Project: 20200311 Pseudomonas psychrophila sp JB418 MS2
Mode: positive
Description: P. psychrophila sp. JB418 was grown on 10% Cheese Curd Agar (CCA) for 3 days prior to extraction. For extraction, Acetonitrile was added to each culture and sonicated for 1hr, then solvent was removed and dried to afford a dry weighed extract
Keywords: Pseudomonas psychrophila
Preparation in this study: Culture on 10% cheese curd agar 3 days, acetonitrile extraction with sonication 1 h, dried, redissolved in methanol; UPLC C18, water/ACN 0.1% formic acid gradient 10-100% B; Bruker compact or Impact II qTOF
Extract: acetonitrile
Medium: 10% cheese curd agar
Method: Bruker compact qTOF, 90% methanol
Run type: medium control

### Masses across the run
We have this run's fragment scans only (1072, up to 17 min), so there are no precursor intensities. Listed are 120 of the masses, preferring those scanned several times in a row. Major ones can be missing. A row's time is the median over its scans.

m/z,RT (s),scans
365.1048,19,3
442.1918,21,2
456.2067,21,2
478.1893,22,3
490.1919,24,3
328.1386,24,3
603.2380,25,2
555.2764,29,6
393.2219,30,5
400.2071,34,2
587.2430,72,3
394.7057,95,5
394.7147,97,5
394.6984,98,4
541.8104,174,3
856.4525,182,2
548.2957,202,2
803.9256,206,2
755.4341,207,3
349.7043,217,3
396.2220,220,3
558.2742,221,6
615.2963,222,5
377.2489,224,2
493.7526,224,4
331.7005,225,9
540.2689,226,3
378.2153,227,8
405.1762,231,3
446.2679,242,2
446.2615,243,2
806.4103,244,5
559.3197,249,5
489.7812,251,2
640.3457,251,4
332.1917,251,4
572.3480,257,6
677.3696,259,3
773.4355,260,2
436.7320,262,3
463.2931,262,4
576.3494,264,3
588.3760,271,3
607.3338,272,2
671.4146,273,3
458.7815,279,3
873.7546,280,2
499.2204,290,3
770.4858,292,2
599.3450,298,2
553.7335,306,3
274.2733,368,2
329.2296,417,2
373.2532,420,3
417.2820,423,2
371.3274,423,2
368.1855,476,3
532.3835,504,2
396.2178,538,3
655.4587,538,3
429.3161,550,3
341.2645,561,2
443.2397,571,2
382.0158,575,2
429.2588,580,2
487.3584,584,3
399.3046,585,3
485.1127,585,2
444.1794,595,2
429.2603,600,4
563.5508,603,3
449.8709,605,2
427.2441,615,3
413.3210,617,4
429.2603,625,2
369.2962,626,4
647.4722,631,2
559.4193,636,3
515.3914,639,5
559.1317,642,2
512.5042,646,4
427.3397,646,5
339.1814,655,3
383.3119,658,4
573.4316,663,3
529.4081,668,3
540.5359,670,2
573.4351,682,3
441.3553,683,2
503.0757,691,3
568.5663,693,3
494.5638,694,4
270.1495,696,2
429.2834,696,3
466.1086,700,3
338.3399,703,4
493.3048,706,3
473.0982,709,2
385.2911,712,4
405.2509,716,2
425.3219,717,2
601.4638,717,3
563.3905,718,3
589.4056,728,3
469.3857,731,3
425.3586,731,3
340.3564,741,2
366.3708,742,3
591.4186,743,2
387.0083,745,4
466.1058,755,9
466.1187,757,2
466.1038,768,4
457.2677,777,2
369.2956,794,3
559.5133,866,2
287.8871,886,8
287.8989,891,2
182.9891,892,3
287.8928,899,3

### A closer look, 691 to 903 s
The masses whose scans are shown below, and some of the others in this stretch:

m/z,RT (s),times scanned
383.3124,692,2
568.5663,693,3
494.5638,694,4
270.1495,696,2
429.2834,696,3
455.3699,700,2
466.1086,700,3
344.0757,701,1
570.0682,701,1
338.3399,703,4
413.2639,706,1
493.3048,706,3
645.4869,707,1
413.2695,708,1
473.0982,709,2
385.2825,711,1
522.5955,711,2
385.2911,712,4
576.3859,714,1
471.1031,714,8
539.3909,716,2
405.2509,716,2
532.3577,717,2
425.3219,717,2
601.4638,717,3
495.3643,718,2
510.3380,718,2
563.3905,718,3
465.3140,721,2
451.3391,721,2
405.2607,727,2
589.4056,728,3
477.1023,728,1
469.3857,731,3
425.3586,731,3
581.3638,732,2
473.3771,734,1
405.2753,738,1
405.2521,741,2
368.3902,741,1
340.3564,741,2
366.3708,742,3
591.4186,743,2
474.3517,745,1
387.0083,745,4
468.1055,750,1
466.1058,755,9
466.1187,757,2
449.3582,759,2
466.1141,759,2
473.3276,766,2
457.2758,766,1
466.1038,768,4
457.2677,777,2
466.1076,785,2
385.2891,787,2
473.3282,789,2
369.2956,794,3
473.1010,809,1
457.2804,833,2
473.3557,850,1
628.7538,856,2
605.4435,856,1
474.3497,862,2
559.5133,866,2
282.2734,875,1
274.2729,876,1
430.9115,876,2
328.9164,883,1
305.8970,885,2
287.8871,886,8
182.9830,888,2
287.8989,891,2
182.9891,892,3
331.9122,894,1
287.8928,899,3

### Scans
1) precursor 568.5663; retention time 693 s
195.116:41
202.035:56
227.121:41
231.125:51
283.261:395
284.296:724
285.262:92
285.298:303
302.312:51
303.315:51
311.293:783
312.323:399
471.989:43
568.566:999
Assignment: Best ion formula, uncertain: C36H74NO3+. This scan alone may not settle the call.
Fragment ions: 568.566: C36H74NO3+ (precursor); 311.293: C20H39O2+; 284.296: C18H38NO+

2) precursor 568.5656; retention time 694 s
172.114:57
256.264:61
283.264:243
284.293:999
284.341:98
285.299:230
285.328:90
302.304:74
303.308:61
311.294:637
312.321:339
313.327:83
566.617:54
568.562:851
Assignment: Best ion formula, uncertain: C36H74NO3+. Class: Fatty Acyls.
Fragment ions: 568.562: C36H74NO3+ (precursor); 311.294: C20H39O2+; 302.304: C18H40NO2+; 284.293: C18H38NO+; 283.264: C18H35O2+; 256.264: C16H34NO+

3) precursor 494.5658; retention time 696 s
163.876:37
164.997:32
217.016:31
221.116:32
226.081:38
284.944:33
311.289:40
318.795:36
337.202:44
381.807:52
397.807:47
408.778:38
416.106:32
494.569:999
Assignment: Best ion formula, uncertain: C34H72N+.

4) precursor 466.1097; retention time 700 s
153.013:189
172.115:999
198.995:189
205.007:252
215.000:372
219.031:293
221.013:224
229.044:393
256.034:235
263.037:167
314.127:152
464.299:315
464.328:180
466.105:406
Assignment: Ranked ion formulas (unconfirmed): C20H24N3O6S2+, score 0.10. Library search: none.

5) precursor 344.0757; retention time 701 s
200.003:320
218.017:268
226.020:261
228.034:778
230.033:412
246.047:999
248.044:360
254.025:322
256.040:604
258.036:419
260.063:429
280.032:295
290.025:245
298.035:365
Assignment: Mass differences fit C2H6O to 298.035. No confident formula. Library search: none.

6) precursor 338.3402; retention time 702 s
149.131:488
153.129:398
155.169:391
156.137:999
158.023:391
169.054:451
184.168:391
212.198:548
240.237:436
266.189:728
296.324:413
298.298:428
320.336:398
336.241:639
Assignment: Best ion formula, uncertain: C22H44NO+. This scan alone may not settle the call.

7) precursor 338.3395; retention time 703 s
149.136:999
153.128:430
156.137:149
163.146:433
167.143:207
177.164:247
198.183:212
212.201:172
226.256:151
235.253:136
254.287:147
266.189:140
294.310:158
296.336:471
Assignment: Best ion formula, uncertain: C22H44NO+. This scan alone may not settle the call. Some main peaks are unassigned, so the spectrum may be mixed.

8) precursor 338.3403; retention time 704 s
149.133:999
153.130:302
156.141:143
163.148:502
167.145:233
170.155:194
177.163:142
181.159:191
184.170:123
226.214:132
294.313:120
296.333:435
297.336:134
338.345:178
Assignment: Best ion formula, uncertain: C22H44NO+. This scan alone may not settle the call.
Fragment ions: 338.345: C22H44NO+ (precursor); 184.170: C11H22NO+; 181.159: C12H21O+; 177.163: C13H21+; 170.155: C10H20NO+; 163.148: C12H19+; 149.133: C11H17+

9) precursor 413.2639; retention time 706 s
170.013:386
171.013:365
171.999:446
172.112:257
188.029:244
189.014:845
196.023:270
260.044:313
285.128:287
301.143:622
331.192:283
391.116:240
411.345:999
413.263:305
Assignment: Best ion formula, uncertain: C24H38NaO4+. This scan alone may not settle the call.

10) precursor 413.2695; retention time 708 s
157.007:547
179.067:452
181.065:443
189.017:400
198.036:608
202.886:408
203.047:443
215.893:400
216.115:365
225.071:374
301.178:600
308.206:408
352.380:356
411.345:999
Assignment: Best ion formula, uncertain: C24H38NaO4+. This scan alone may not settle the call.

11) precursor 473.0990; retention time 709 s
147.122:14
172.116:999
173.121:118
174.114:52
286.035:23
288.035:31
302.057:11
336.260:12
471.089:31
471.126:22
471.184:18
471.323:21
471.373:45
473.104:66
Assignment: Ranked ion formulas (unconfirmed): C20H22N2NaO8S+, score 0.15. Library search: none.

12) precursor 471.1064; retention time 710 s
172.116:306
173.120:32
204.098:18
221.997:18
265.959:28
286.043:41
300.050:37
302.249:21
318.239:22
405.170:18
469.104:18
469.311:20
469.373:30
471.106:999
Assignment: Ranked ion formulas (unconfirmed): C19H23N2O10S+, score 0.15. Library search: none.

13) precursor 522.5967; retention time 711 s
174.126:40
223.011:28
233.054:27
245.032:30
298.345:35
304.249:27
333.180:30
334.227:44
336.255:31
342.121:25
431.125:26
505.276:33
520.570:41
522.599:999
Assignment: Best ion formula, uncertain: C36H76N+.

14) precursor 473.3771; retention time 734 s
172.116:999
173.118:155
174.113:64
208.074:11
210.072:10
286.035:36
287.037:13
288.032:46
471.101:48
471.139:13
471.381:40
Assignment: Ranked ion formulas (unconfirmed): C26H53N2O3S+, score 0.16. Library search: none.

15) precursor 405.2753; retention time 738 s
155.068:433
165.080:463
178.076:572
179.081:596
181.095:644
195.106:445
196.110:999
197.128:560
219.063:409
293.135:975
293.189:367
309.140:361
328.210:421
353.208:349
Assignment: Best ion formula, uncertain: C23H37N2O4+.

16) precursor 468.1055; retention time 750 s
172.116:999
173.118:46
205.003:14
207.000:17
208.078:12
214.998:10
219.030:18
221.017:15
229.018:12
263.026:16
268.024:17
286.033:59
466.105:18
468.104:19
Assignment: Ranked ion formulas (unconfirmed): C17H23N3NaO9S+, score 0.09. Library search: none.

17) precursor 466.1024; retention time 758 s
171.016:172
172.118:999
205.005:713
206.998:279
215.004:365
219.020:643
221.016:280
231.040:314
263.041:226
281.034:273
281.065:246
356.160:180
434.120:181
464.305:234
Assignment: Fragments with one fitting formula: 172.118 C6H14N5O+. Ranked ion formulas (unconfirmed): C18H20N5O8S+, score 0.13. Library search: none.

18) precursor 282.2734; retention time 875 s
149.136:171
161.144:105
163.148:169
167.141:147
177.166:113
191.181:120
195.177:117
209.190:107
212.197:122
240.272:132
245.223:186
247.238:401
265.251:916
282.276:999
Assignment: No confident formula. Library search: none.

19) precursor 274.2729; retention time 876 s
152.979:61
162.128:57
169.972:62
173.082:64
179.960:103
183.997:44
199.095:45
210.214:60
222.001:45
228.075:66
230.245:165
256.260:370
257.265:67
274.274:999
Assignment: Best ion formula, uncertain: C16H36NO2+. This scan alone may not settle the call.

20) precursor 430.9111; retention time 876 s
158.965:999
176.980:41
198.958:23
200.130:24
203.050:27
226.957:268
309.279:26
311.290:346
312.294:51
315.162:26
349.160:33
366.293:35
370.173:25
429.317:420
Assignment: Likely salt cluster ion.

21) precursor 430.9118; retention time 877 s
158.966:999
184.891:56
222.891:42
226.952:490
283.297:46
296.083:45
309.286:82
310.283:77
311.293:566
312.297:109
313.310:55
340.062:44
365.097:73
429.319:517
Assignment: Likely salt cluster ion. This scan alone may not settle the call.

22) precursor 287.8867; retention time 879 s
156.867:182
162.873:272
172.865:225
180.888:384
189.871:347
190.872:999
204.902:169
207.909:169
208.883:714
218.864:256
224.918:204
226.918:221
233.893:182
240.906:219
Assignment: Likely inorganic or metal-containing ion. This scan alone may not settle the call.

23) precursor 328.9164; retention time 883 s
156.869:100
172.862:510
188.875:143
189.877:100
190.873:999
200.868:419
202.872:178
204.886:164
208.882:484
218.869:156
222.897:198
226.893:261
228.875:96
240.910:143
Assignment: Likely inorganic or metal-containing ion.

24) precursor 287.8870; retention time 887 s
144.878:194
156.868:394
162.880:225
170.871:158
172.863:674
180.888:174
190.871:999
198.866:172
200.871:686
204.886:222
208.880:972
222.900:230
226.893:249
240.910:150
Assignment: Likely inorganic or metal-containing ion. This scan alone may not settle the call.

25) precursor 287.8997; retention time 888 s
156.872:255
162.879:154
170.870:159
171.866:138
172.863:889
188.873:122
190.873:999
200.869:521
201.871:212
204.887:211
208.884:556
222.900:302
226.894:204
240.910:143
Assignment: Likely inorganic or metal-containing ion.

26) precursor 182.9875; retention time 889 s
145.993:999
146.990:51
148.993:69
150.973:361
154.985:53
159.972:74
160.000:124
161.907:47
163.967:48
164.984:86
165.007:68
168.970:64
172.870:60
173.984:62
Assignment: Best ion formula, uncertain: C9H4NaOS+. This scan alone may not settle the call. Some main peaks are unassigned, so the spectrum may be mixed.

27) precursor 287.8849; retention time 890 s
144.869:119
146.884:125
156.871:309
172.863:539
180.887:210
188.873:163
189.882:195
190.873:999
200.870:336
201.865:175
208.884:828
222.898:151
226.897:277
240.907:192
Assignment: Likely inorganic or metal-containing ion.

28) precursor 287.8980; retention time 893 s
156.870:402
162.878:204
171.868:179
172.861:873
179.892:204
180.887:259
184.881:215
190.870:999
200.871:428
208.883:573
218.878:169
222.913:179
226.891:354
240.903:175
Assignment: Likely inorganic or metal-containing ion. This scan alone may not settle the call.

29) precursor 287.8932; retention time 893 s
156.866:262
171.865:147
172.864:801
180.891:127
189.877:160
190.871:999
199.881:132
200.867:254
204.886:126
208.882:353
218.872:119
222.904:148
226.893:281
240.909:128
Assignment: Likely inorganic or metal-containing ion. This scan alone may not settle the call.

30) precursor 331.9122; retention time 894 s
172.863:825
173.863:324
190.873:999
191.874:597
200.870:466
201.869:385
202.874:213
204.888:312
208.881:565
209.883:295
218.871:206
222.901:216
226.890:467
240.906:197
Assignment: Likely inorganic or metal-containing ion.

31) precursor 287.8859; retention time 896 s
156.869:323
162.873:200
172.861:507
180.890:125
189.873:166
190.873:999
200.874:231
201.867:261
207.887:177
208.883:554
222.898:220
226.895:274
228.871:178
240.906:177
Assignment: Likely inorganic or metal-containing ion.

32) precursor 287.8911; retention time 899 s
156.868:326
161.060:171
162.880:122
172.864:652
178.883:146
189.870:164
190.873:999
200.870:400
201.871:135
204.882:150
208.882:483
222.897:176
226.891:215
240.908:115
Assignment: Likely inorganic or metal-containing ion. This scan alone may not settle the call.

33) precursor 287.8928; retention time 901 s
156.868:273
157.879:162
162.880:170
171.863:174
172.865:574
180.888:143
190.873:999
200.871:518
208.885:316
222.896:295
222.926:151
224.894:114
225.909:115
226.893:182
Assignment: Likely inorganic or metal-containing ion. This scan alone may not settle the call.

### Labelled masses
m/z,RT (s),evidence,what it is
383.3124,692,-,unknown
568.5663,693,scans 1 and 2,tentatively C36H74NO3+
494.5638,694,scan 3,tentatively C34H72N+
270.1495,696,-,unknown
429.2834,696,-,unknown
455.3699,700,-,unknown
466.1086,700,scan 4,unknown
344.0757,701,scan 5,unknown
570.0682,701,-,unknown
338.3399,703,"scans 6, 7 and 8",tentatively C22H44NO+
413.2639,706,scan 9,tentatively C24H38NaO4+
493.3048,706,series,"probably an ethoxylated polymer, one of a series 44.026 Da apart in neutral mass"
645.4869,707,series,"probably an ethoxylated polymer, one of a series 44.026 Da apart in neutral mass"
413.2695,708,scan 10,tentatively C24H38NaO4+
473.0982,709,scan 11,unknown
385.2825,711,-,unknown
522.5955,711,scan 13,tentatively C36H76N+
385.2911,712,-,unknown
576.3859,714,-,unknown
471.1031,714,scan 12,unknown
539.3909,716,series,"probably an ethoxylated polymer, one of a series 44.026 Da apart in neutral mass"
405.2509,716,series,"probably an ethoxylated polymer, one of a series 44.026 Da apart in neutral mass"
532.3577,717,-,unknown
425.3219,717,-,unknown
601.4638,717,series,"probably an ethoxylated polymer, one of a series 44.026 Da apart in neutral mass"
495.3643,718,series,"probably an ethoxylated polymer, one of a series 44.026 Da apart in neutral mass"
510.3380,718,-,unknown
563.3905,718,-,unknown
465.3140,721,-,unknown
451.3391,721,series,"probably an ethoxylated polymer, one of a series 44.026 Da apart in neutral mass"
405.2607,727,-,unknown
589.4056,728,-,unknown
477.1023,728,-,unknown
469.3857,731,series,"probably an ethoxylated polymer, one of a series 44.026 Da apart in neutral mass"
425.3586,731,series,"probably an ethoxylated polymer, one of a series 44.026 Da apart in neutral mass"
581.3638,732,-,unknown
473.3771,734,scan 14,unknown
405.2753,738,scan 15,tentatively C23H37N2O4+
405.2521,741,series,"probably an ethoxylated polymer, one of a series 44.026 Da apart in neutral mass"
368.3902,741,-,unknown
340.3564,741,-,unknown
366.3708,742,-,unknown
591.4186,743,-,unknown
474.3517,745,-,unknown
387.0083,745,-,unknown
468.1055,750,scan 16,unknown
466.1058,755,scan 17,unknown
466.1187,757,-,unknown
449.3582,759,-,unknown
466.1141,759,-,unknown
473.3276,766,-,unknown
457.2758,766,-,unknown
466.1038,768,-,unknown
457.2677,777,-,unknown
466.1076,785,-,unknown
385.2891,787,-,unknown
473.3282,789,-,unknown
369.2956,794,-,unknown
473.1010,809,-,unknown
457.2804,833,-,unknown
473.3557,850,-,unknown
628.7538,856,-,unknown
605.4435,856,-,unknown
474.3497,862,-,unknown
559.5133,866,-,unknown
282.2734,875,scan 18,unknown
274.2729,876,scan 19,tentatively C16H36NO2+
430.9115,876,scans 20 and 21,probably a salt cluster ion
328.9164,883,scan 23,probably an inorganic or metal-containing ion
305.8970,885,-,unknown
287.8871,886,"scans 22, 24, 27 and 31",probably an inorganic or metal-containing ion
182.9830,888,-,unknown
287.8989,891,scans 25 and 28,probably an inorganic or metal-containing ion
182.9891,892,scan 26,tentatively C9H4NaOS+ (the spectrum may be mixed)
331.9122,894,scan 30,probably an inorganic or metal-containing ion
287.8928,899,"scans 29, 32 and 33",probably an inorganic or metal-containing ion